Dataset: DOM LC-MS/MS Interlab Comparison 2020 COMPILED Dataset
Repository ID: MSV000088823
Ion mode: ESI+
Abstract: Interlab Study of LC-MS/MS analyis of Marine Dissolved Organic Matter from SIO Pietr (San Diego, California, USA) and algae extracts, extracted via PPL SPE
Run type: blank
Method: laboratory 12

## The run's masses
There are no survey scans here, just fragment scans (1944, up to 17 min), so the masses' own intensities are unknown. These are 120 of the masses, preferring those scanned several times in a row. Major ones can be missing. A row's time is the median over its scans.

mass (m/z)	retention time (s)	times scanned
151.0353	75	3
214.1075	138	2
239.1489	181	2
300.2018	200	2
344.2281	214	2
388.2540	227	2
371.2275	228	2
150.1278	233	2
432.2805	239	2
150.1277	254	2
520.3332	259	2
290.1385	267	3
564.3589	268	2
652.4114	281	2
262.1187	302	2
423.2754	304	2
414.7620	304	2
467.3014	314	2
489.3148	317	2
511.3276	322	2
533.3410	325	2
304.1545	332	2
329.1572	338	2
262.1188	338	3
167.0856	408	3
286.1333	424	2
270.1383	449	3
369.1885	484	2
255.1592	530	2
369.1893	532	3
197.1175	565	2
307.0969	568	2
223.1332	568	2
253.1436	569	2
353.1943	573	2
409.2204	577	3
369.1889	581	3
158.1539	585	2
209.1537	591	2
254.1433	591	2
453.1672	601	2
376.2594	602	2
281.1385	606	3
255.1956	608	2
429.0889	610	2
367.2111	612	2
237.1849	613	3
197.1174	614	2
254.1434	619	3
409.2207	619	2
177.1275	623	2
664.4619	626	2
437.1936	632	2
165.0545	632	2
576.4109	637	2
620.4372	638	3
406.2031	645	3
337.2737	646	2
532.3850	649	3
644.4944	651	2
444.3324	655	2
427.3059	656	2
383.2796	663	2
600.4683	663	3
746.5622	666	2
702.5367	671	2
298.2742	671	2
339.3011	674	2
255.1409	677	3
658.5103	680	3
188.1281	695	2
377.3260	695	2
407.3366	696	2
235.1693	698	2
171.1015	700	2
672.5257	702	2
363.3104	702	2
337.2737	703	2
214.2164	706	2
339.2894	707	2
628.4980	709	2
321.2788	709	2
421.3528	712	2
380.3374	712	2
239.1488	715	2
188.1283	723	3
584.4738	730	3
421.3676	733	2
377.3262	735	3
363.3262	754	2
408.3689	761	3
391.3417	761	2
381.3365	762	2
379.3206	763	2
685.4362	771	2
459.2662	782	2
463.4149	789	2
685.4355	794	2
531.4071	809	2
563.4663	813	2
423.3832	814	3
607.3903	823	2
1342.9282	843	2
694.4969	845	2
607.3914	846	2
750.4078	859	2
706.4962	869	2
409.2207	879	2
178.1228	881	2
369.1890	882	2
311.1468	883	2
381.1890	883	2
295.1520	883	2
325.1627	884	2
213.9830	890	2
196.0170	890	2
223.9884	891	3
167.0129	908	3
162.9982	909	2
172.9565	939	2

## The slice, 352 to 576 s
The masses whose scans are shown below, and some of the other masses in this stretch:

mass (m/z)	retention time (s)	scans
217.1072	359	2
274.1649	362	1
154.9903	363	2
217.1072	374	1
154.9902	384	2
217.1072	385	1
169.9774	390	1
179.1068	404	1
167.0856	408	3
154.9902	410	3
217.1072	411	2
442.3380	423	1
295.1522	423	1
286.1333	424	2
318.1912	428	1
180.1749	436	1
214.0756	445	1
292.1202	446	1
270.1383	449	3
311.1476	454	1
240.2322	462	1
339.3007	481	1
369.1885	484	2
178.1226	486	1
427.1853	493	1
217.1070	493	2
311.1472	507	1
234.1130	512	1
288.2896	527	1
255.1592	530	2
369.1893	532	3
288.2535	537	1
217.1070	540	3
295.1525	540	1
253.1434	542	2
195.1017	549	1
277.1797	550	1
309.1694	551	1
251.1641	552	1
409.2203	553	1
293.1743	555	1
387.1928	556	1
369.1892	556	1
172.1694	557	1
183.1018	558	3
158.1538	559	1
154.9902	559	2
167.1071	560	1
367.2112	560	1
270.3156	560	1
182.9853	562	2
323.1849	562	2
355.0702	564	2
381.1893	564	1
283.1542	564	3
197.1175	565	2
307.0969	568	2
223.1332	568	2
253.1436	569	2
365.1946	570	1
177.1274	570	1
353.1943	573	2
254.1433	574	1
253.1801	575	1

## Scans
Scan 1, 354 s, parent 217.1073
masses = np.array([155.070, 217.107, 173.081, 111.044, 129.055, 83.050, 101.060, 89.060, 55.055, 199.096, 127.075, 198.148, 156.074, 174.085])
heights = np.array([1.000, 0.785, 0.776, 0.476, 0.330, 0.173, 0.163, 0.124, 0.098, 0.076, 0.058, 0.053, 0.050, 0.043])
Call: Tentatively Lactone G (AA-DEG), O=C1CCCCC(=O)OCCOCCO1 or a related isomer (C10H16O5, [M+H]+).
Peak formulas, by exact mass:
m/z 217.107 precursor
m/z 199.096 C10H15O4+ (loss of H2O)
m/z 173.081 C8H13O4+ (loss of C2H4O)
m/z 155.070 C8H11O3+ (loss of C2H6O2)
m/z 129.055 C6H9O3+ (loss of C4H8O2)
m/z 127.075 C7H11O2+ (loss of C3H6O3)
m/z 111.044 C6H7O2+
m/z 101.060 C5H9O2+
m/z 89.060 C4H9O2+
m/z 83.050 C5H7O+
m/z 55.055 C4H7+
Candidates for C10H16O5 [M+H]+, with the chance of each:
Lactone G (AA-DEG), O=C1CCCCC(=O)OCCOCCO1 41%
other 59%

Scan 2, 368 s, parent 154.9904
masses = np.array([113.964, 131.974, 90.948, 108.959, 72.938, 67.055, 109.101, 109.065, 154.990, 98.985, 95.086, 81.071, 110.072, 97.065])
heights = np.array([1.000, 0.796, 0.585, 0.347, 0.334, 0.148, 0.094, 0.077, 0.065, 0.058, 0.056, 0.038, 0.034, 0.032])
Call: Reads as inorganic or metal-containing ion.

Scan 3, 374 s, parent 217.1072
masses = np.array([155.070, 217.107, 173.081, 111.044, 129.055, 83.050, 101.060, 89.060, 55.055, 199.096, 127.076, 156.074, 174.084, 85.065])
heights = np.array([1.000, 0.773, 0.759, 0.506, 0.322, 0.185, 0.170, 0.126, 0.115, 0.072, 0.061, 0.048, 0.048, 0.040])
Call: Tentatively Lactone G (AA-DEG), O=C1CCCCC(=O)OCCOCCO1 or a related isomer (C10H16O5, [M+H]+).
Peak formulas, by exact mass:
m/z 217.107 precursor
m/z 199.096 C10H15O4+ (loss of H2O)
m/z 173.081 C8H13O4+ (loss of C2H4O)
m/z 155.070 C8H11O3+ (loss of C2H6O2)
m/z 129.055 C6H9O3+ (loss of C4H8O2)
m/z 127.076 C7H11O2+ (loss of C3H6O3)
m/z 111.044 C6H7O2+
m/z 101.060 C5H9O2+
m/z 89.060 C4H9O2+
m/z 85.065 C5H9O+
m/z 83.050 C5H7O+
m/z 55.055 C4H7+
Candidates for C10H16O5 [M+H]+, with the chance of each:
Lactone G (AA-DEG), O=C1CCCCC(=O)OCCOCCO1 41%
other 59%

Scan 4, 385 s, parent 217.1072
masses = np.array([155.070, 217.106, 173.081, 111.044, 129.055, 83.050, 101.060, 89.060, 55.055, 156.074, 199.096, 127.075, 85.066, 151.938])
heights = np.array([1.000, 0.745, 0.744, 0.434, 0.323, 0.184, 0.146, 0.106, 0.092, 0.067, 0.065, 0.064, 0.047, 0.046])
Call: Tentatively Lactone G (AA-DEG), O=C1CCCCC(=O)OCCOCCO1 or a related isomer (C10H16O5, [M+H]+).
Peak formulas, by exact mass:
m/z 217.106 precursor
m/z 199.096 C10H15O4+ (loss of H2O)
m/z 173.081 C8H13O4+ (loss of C2H4O)
m/z 155.070 C8H11O3+ (loss of C2H6O2)
m/z 129.055 C6H9O3+ (loss of C4H8O2)
m/z 127.075 C7H11O2+ (loss of C3H6O3)
m/z 111.044 C6H7O2+
m/z 101.060 C5H9O2+
m/z 89.060 C4H9O2+
m/z 85.066 C5H9O+
m/z 83.050 C5H7O+
m/z 55.055 C4H7+
Candidates for C10H16O5 [M+H]+, with the chance of each:
Lactone G (AA-DEG), O=C1CCCCC(=O)OCCOCCO1 41%
other 59%

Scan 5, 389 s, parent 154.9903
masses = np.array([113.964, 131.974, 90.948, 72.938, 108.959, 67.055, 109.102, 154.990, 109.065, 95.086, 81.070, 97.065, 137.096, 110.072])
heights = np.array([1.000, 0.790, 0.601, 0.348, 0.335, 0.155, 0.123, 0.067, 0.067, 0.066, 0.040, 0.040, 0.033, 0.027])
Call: Reads as inorganic or metal-containing ion.

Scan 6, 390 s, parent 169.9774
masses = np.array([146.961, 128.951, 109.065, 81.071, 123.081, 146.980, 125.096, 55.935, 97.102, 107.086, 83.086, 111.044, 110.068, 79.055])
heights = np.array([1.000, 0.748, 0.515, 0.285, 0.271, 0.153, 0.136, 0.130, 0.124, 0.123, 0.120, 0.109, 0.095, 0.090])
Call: Reads as inorganic or metal-containing ion. This scan alone may not settle the call.

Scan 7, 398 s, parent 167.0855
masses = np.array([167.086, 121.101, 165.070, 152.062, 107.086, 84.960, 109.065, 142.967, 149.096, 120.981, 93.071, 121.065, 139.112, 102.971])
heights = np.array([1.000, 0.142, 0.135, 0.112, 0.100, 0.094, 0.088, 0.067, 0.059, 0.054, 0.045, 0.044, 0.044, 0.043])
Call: By mass alone: 93.071 C7H9+. Formula: undetermined. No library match.

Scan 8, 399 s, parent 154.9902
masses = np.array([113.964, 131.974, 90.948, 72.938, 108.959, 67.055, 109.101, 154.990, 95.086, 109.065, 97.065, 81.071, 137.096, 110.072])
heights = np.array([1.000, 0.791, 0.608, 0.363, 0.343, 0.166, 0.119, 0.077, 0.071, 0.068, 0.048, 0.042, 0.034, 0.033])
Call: Reads as inorganic or metal-containing ion.

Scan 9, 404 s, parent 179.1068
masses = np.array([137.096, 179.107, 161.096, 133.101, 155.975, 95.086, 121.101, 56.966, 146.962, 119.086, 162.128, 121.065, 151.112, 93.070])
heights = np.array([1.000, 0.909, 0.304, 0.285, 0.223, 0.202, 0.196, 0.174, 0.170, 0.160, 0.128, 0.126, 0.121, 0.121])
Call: Likely formula C11H14O2 ([M+H]+, ion C11H15O2+). Likely class: Organooxygen compounds.
Peak formulas, by exact mass:
m/z 179.107 precursor
m/z 161.096 C11H13O+ (loss of H2O)
m/z 151.112 C10H15O+ (loss of CO)
m/z 133.101 C10H13+ (loss of CH2O2)
m/z 121.065 C8H9O+ (loss of C3H6O)
m/z 119.086 C9H11+ (loss of C2H4O2)
m/z 95.086 C7H11+ (loss of C4H4O2)
m/z 93.070 C7H9+ (loss of C4H6O2)
Candidates for C11H14O2 [M+H]+, with the chance of each:
3-acetyl-2,4,4-trimethylcyclohexa-2,5-dien-1-one, CC(=O)C1=C(C)C(=O)C=CC1(C)C 16%
2,6-dimethyl-6-(2-oxopropyl)cyclohexa-2,4-dien-1-one, CC(=O)CC1(C)C=CC=C(C)C1=O 10%
5-acetyl-4,6,6-trimethylcyclohexa-2,4-dien-1-one, CC(=O)C1=C(C)C=CC(=O)C1(C)C 7%
other 67%

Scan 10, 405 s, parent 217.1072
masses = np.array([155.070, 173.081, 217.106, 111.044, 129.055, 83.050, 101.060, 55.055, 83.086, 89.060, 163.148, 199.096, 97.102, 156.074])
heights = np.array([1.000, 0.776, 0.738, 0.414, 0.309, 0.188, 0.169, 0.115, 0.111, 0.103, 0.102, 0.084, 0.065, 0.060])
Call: Tentatively Lactone G (AA-DEG), O=C1CCCCC(=O)OCCOCCO1 or a related isomer (C10H16O5, [M+H]+).
Peak formulas, by exact mass:
m/z 217.106 precursor
m/z 199.096 C10H15O4+ (loss of H2O)
m/z 173.081 C8H13O4+ (loss of C2H4O)
m/z 155.070 C8H11O3+ (loss of C2H6O2)
m/z 129.055 C6H9O3+ (loss of C4H8O2)
m/z 111.044 C6H7O2+
m/z 101.060 C5H9O2+
m/z 97.102 C7H13+
m/z 89.060 C4H9O2+
m/z 83.086 C6H11+
m/z 83.050 C5H7O+
m/z 55.055 C4H7+
Candidates for C10H16O5 [M+H]+, with the chance of each:
Lactone G (AA-DEG), O=C1CCCCC(=O)OCCOCCO1 41%
other 59%

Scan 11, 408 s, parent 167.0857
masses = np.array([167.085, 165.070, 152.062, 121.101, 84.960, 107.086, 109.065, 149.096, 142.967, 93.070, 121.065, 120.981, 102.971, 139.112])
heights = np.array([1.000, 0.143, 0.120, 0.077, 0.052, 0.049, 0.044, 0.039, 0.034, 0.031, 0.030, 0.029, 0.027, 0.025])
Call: Tentative composition C13H11+.

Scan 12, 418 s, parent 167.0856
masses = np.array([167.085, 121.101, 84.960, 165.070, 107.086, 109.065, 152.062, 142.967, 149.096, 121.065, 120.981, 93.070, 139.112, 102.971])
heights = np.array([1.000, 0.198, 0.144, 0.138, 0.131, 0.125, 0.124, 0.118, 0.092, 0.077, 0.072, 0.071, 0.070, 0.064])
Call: By mass alone: 93.070 C7H9+. Formula: undetermined. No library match.

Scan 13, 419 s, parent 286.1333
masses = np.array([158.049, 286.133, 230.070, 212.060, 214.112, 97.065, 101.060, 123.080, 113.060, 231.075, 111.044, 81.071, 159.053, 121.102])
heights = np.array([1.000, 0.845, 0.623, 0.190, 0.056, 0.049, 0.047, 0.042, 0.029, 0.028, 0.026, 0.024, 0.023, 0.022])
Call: Likely formula C11H19N5O2S ([M+H]+, ion C11H20N5O2S+). Likely class: Triazines.
Peak formulas, by exact mass:
m/z 286.133 precursor
m/z 230.070 C7H12N5O2S+ (loss of C4H8)
m/z 214.112 C8H16N5S+ (loss of C3H4O2)
m/z 212.060 C7H10N5OS+ (loss of C4H10O)
m/z 101.060 C5H9O2+
m/z 97.065 C6H9O+
Candidates for C11H19N5O2S [M+H]+, with the chance of each:
CSc1nc(NCCC(=O)O)nc(NC(C)(C)C)n1 (in silico) 6%
CNc1nc(NC(C)(C)C)nc(SCCC(=O)O)n1 6%
other 88%

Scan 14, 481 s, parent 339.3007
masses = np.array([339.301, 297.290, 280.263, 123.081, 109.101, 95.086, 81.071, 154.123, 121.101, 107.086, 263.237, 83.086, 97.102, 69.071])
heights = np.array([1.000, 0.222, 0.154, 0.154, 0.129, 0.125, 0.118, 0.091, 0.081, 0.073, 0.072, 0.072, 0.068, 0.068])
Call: Formula only (level 4): C20H38N2O2, [M+H]+.
Peak formulas, by exact mass:
m/z 339.301 precursor
m/z 297.290 C18H37N2O+ (loss of C2H2O)
m/z 280.263 C18H34NO+ (loss of C2H5NO)
m/z 263.237 C18H31O+ (loss of C2H8N2O)
m/z 154.123 C9H16NO+
m/z 109.101 C8H13+
m/z 107.086 C8H11+
m/z 97.102 C7H13+
m/z 95.086 C7H11+
m/z 83.086 C6H11+
m/z 81.071 C6H9+
m/z 69.071 C5H9+

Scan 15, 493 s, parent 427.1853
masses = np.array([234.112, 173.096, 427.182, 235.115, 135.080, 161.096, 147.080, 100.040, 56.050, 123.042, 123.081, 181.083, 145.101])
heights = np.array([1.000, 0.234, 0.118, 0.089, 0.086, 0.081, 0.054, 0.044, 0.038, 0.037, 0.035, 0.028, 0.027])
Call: Tentatively CC(C)(c1ccc(OCC2CNC(=O)O2)cc1)c1ccc(OCC2CNC(=O)O2)cc1 (C23H26N2O6, [M+H]+).
Peak formulas, by exact mass:
m/z 234.112 C13H16NO3+
m/z 173.096 C12H13O+
m/z 161.096 C11H13O+
m/z 147.080 C10H11O+
m/z 135.080 C9H11O+
m/z 100.040 C4H6NO2+
Candidates for C23H26N2O6 [M+H]+, with the chance of each:
CC(C)(c1ccc(OCC2CNC(=O)O2)cc1)c1ccc(OCC2CNC(=O)O2)cc1 53%
other 47%

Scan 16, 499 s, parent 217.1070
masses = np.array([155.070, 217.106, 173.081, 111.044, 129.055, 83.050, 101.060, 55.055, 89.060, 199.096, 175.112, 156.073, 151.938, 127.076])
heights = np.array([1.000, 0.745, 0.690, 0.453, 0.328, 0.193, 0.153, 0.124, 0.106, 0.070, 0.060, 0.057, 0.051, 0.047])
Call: Tentatively Lactone G (AA-DEG), O=C1CCCCC(=O)OCCOCCO1 or a related isomer (C10H16O5, [M+H]+).
Peak formulas, by exact mass:
m/z 217.106 precursor
m/z 173.081 C8H13O4+ (loss of C2H4O)
m/z 155.070 C8H11O3+ (loss of C2H6O2)
m/z 129.055 C6H9O3+ (loss of C4H8O2)
m/z 127.076 C7H11O2+ (loss of C3H6O3)
m/z 111.044 C6H7O2+
m/z 101.060 C5H9O2+
m/z 89.060 C4H9O2+
m/z 83.050 C5H7O+
m/z 55.055 C4H7+
Candidates for C10H16O5 [M+H]+, with the chance of each:
Lactone G (AA-DEG), O=C1CCCCC(=O)OCCOCCO1 41%
other 59%

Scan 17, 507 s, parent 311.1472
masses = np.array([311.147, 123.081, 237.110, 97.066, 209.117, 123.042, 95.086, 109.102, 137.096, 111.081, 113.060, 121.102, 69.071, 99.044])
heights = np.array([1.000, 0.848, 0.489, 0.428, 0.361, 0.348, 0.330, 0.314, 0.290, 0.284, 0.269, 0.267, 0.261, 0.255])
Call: Tentative composition C14H24NaO6+. Another ion of the same compound would help confirm this.
Peak formulas, by exact mass:
m/z 311.147 precursor
m/z 237.110 C11H18NaO4+ (loss of C3H6O2)
m/z 123.042 C5H8NaO2+
m/z 113.060 C6H9O2+
m/z 111.081 C7H11O+
m/z 109.102 C8H13+
m/z 99.044 C5H7O2+
m/z 97.066 C6H9O+
m/z 95.086 C7H11+
m/z 69.071 C5H9+

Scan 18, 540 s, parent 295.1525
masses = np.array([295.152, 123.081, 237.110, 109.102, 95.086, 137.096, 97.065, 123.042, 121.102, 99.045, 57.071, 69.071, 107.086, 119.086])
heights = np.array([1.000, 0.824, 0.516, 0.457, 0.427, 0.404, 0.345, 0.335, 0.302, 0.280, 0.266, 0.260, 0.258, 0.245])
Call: Likely formula C14H24O5 ([M+Na]+, ion C14H24NaO5+).
Peak formulas, by exact mass:
m/z 295.152 precursor
m/z 237.110 C11H18NaO4+ (loss of C3H6O)
m/z 123.042 C5H8NaO2+
m/z 119.086 C9H11+
m/z 109.102 C8H13+
m/z 107.086 C8H11+
m/z 99.045 C5H7O2+
m/z 97.065 C6H9O+
m/z 95.086 C7H11+
m/z 69.071 C5H9+
m/z 57.071 C4H9+

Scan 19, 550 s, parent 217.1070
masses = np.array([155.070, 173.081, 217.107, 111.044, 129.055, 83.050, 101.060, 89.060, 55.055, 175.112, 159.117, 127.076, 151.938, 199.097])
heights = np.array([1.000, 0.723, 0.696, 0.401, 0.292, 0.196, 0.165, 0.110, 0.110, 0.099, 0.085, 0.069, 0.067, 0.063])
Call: Tentatively Lactone G (AA-DEG), O=C1CCCCC(=O)OCCOCCO1 or a related isomer (C10H16O5, [M+H]+).
Peak formulas, by exact mass:
m/z 217.107 precursor
m/z 199.097 C10H15O4+ (loss of H2O)
m/z 173.081 C8H13O4+ (loss of C2H4O)
m/z 155.070 C8H11O3+ (loss of C2H6O2)
m/z 129.055 C6H9O3+ (loss of C4H8O2)
m/z 127.076 C7H11O2+ (loss of C3H6O3)
m/z 111.044 C6H7O2+
m/z 101.060 C5H9O2+
m/z 89.060 C4H9O2+
m/z 83.050 C5H7O+
m/z 55.055 C4H7+
Candidates for C10H16O5 [M+H]+, with the chance of each:
Lactone G (AA-DEG), O=C1CCCCC(=O)OCCOCCO1 40%
other 60%

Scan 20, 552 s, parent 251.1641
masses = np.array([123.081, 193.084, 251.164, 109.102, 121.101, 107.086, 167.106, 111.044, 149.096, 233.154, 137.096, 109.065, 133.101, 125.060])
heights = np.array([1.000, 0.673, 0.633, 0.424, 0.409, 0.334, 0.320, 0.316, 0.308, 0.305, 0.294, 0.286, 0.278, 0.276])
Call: Likely formula C15H22O3 ([M+H]+, ion C15H23O3+).
Peak formulas, by exact mass:
m/z 251.164 precursor
m/z 233.154 C15H21O2+ (loss of H2O)
m/z 167.106 C10H15O2+ (loss of C5H8O)
m/z 149.096 C10H13O+
m/z 133.101 C10H13+
m/z 125.060 C7H9O2+
m/z 111.044 C6H7O2+
m/z 109.102 C8H13+
m/z 109.065 C7H9O+
m/z 107.086 C8H11+

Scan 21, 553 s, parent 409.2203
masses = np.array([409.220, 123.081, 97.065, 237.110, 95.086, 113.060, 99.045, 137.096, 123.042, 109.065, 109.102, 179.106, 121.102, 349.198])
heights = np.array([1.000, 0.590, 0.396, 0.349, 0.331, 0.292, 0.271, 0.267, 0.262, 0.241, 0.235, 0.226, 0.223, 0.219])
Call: Tentative composition C20H34NaO7+.
Peak formulas, by exact mass:
m/z 409.220 precursor
m/z 349.198 C18H30NaO5+ (loss of C2H4O2)
m/z 237.110 C11H18NaO4+
m/z 123.042 C5H8NaO2+
m/z 113.060 C6H9O2+
m/z 109.102 C8H13+
m/z 109.065 C7H9O+
m/z 99.045 C5H7O2+
m/z 97.065 C6H9O+
m/z 95.086 C7H11+

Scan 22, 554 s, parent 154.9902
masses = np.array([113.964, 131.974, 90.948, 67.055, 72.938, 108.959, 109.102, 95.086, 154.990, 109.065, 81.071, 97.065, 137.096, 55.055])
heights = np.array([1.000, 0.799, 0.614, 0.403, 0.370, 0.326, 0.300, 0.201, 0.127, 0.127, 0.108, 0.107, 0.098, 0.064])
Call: Reads as iron adduct ion (FeC4H7N2O+).

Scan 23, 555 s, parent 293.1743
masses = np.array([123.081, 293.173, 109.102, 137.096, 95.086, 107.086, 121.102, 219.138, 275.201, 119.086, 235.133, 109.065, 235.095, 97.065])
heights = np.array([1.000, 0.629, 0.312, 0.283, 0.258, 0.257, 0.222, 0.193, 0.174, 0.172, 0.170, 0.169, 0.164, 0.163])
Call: Likely formula C17H24O4 ([M+H]+, ion C17H25O4+).
Peak formulas, by exact mass:
m/z 293.173 precursor
m/z 235.133 C14H19O3+ (loss of C3H6O)
m/z 219.138 C14H19O2+ (loss of C3H6O2)
m/z 119.086 C9H11+
m/z 109.102 C8H13+
m/z 109.065 C7H9O+
m/z 107.086 C8H11+
m/z 97.065 C6H9O+
m/z 95.086 C7H11+

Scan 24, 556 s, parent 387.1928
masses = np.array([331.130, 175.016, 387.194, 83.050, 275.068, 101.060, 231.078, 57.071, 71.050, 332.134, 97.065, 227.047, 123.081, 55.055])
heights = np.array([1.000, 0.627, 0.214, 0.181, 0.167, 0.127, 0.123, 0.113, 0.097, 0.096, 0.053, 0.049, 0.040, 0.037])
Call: Tentative composition C21H27N2O5+.
Peak formulas, by exact mass:
m/z 387.194 precursor
m/z 331.130 C17H19N2O5+ (loss of C4H8)
m/z 275.068 C13H11N2O5+
m/z 231.078 C12H11N2O3+
m/z 227.047 C12H7N2O3+
m/z 101.060 C5H9O2+
m/z 97.065 C6H9O+
m/z 83.050 C5H7O+
m/z 71.050 C4H7O+
m/z 57.071 C4H9+

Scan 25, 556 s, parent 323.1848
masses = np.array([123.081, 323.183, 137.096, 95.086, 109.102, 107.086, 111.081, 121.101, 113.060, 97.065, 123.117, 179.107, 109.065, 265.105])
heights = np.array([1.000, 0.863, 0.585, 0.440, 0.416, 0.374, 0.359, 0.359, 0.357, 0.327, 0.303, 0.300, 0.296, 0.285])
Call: Formula candidates: C18H27O5+, score 0.85; C16H28NaO5+, score 0.10. The first would be C18H26O5 as [M+H]+. If C18H27O5+: fragment formulas: 179.107 C11H15O2+, 113.060 C6H9O2+, 111.081 C7H11O+, 109.102 C8H13+, 109.065 C7H9O+, 107.086 C8H11+, 97.065 C6H9O+, 95.086 C7H11+. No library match.

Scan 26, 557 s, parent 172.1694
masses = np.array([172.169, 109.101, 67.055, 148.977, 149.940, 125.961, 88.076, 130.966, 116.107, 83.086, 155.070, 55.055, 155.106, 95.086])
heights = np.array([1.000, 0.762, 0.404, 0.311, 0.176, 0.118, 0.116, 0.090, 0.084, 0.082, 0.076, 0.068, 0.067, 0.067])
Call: Likely formula C10H21NO ([M+H]+, ion C10H22NO+).
Peak formulas, by exact mass:
m/z 172.169 precursor
m/z 116.107 C6H14NO+ (loss of C4H8)
m/z 109.101 C8H13+
m/z 95.086 C7H11+
m/z 88.076 C4H10NO+ (loss of C6H12)
m/z 83.086 C6H11+ (loss of C4H11NO)
m/z 67.055 C5H7+
m/z 55.055 C4H7+

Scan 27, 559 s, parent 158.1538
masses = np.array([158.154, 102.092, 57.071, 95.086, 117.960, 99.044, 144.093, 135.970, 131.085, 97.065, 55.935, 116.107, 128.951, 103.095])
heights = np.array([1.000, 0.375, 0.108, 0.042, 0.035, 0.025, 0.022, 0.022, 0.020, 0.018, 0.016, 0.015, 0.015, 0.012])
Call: Likely formula C9H19NO ([M+H]+, ion C9H20NO+). This scan alone may not settle the call.
Peak formulas, by exact mass:
m/z 158.154 precursor
m/z 116.107 C6H14NO+ (loss of C3H6)
m/z 102.092 C5H12NO+ (loss of C4H8)
m/z 95.086 C7H11+
m/z 57.071 C4H9+

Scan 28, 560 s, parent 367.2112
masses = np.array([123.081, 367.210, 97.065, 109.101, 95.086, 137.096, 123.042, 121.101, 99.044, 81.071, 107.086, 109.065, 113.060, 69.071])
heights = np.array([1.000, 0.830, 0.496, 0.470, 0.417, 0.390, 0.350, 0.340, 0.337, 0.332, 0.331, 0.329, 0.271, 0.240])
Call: Tentative composition C20H31O6+.
Peak formulas, by exact mass:
m/z 367.210 precursor
m/z 113.060 C6H9O2+
m/z 109.101 C8H13+
m/z 109.065 C7H9O+
m/z 107.086 C8H11+
m/z 99.044 C5H7O2+
m/z 97.065 C6H9O+
m/z 95.086 C7H11+
m/z 81.071 C6H9+
m/z 69.071 C5H9+

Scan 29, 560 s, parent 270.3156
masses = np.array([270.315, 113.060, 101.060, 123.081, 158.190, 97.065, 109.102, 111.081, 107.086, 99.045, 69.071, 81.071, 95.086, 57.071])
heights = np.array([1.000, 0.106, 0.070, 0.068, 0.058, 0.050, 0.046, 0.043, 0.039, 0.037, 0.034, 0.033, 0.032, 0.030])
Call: Tentative composition C18H40N+. This spectrum alone may not be enough to confirm it.

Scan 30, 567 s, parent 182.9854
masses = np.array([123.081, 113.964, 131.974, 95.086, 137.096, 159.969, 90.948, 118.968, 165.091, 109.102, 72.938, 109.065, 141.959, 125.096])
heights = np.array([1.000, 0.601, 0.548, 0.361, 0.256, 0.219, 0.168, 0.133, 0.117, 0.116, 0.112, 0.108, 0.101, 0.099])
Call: Reads as inorganic or metal-containing ion.

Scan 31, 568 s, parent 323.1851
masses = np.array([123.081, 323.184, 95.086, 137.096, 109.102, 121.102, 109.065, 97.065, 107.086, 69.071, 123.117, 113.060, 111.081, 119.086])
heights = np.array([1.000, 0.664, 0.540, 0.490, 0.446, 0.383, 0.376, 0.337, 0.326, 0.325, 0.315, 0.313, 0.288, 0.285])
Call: Likely formula C18H26O5 ([M+H]+, ion C18H27O5+). This scan alone may not settle the call.
Peak formulas, by exact mass:
m/z 323.184 precursor
m/z 119.086 C9H11+
m/z 113.060 C6H9O2+
m/z 111.081 C7H11O+
m/z 109.102 C8H13+
m/z 109.065 C7H9O+
m/z 107.086 C8H11+
m/z 97.065 C6H9O+
m/z 95.086 C7H11+
m/z 69.071 C5H9+

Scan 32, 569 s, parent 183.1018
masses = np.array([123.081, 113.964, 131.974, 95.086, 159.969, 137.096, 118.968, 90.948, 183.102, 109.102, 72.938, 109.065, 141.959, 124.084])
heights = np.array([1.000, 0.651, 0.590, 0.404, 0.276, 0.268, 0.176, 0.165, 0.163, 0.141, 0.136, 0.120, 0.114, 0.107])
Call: Likely formula C10H14O3 ([M+H]+, ion C10H15O3+).

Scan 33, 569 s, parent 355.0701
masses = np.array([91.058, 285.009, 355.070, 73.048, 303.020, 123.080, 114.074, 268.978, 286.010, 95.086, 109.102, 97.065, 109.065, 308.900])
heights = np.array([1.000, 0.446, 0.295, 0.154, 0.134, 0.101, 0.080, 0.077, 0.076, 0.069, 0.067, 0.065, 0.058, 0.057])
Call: Reads as siloxane background ion.

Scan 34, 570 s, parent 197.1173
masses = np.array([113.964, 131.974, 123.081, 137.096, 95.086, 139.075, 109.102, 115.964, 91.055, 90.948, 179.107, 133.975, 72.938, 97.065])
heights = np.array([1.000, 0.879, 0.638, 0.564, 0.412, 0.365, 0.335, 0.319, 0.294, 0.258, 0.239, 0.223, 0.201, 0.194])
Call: Composition C11H17O3+; not identified further.
Peak formulas, by exact mass:
m/z 179.107 C11H15O2+ (loss of H2O)
m/z 139.075 C8H11O2+ (loss of C3H6O)
m/z 109.102 C8H13+ (loss of C3H4O3)
m/z 97.065 C6H9O+
m/z 95.086 C7H11+
m/z 91.055 C7H7+

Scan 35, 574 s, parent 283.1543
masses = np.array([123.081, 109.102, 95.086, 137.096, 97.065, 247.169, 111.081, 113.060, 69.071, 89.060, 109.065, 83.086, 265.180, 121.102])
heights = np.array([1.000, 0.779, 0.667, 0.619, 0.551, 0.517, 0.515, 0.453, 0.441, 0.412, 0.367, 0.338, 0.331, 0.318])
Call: Likely formula C15H22O5 ([M+H]+, ion C15H23O5+).
Peak formulas, by exact mass:
m/z 113.060 C6H9O2+
m/z 111.081 C7H11O+
m/z 109.102 C8H13+
m/z 109.065 C7H9O+
m/z 97.065 C6H9O+
m/z 95.086 C7H11+
m/z 89.060 C4H9O2+
m/z 83.086 C6H11+
m/z 69.071 C5H9+
Candidates for C15H22O5 [M+H]+, with the chance of each:
artemisinin, CC1CCC2C(C)C(=O)OC3OC4(C)CCC1C32OO4 21%
CC(C=CC1(O)C2(C)COC1(C)CC(O)C2)=CC(=O)O 9%
CC1CCC23OOC(C)(O2)C2OC3(C1)C(C)C(=O)C2C 5%
other 65%

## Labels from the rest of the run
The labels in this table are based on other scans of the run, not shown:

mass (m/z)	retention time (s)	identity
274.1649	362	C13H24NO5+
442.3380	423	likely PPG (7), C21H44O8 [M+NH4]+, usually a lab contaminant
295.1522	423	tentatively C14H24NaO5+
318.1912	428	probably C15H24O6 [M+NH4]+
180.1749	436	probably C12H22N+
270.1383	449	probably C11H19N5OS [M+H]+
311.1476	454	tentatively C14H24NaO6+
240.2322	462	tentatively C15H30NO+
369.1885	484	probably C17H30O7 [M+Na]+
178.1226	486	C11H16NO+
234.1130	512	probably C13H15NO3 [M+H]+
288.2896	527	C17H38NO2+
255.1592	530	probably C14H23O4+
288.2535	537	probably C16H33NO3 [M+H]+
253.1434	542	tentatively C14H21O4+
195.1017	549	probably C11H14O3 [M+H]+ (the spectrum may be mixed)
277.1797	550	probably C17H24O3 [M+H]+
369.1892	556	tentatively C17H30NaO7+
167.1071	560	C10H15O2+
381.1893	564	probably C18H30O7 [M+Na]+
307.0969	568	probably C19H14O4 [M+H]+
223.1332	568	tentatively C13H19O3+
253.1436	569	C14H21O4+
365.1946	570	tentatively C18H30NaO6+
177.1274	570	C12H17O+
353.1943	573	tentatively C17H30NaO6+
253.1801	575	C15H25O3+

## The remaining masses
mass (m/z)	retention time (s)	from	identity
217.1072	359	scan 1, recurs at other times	tentatively Lactone G (AA-DEG) or an isomer, C10H16O5 [M+H]+, usually a lab contaminant (perhaps background, or a peak's tail)
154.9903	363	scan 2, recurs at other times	probably an inorganic or metal-containing ion (perhaps background, or a peak's tail)
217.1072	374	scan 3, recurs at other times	tentatively Lactone G (AA-DEG) or an isomer, C10H16O5 [M+H]+, usually a lab contaminant (perhaps background, or a peak's tail)
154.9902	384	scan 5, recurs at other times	probably an inorganic or metal-containing ion (perhaps background, or a peak's tail)
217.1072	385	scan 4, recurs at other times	tentatively Lactone G (AA-DEG) or an isomer, C10H16O5 [M+H]+, usually a lab contaminant (perhaps background, or a peak's tail)
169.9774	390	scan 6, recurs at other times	probably an inorganic or metal-containing ion (perhaps background, or a peak's tail)
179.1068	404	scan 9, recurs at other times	probably C11H14O2 [M+H]+ (perhaps background, or a peak's tail)
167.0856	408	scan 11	tentatively C13H11+
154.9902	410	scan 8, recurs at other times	probably an inorganic or metal-containing ion (perhaps background, or a peak's tail)
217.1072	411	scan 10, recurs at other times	tentatively Lactone G (AA-DEG) or an isomer, C10H16O5 [M+H]+, usually a lab contaminant (perhaps background, or a peak's tail)
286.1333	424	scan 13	probably C11H19N5O2S [M+H]+
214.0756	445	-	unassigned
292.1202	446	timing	probably [M+Na]+ of the molecule that gives 270.1383 (C11H19N5OS)
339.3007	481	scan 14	probably C20H38N2O2 [M+H]+
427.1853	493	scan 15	tentatively CC(C)(c1ccc(OCC2CNC(=O)O2)cc1)c1ccc(OCC2CNC(=O)O2)cc1, C23H26N2O6 [M+H]+, usually a lab contaminant
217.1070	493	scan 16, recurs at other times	tentatively Lactone G (AA-DEG) or an isomer, C10H16O5 [M+H]+, usually a lab contaminant (perhaps background, or a peak's tail)
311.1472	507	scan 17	tentatively C14H24NaO6+
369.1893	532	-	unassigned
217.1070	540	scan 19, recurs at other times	tentatively Lactone G (AA-DEG) or an isomer, C10H16O5 [M+H]+, usually a lab contaminant (perhaps background, or a peak's tail)
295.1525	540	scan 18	probably C14H24O5 [M+Na]+
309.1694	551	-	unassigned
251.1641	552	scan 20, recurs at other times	probably C15H22O3 [M+H]+ (perhaps background, or a peak's tail)
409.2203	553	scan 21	tentatively C20H34NaO7+
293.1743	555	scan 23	probably C17H24O4 [M+H]+
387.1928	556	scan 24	tentatively C21H27N2O5+
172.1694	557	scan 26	probably C10H21NO [M+H]+
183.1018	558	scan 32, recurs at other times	probably C10H14O3 [M+H]+ (perhaps background, or a peak's tail)
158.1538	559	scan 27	probably C9H19NO [M+H]+
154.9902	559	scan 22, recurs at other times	probably an iron adduct ion (perhaps background, or a peak's tail)
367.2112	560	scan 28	tentatively C20H31O6+
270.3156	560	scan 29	tentatively C18H40N+
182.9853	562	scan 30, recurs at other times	probably an inorganic or metal-containing ion (perhaps background, or a peak's tail)
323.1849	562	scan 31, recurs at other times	probably C18H26O5 [M+H]+ (perhaps background, or a peak's tail)
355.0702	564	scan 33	probably a siloxane background ion
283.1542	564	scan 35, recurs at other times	probably C15H22O5 [M+H]+ (perhaps background, or a peak's tail)
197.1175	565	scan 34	C11H17O3+
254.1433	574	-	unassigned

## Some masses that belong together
- At 449 s, 2 masses probably come from one molecule, C11H19N5OS: 270.1383 [M+H]+ and 292.1202 [M+Na]+.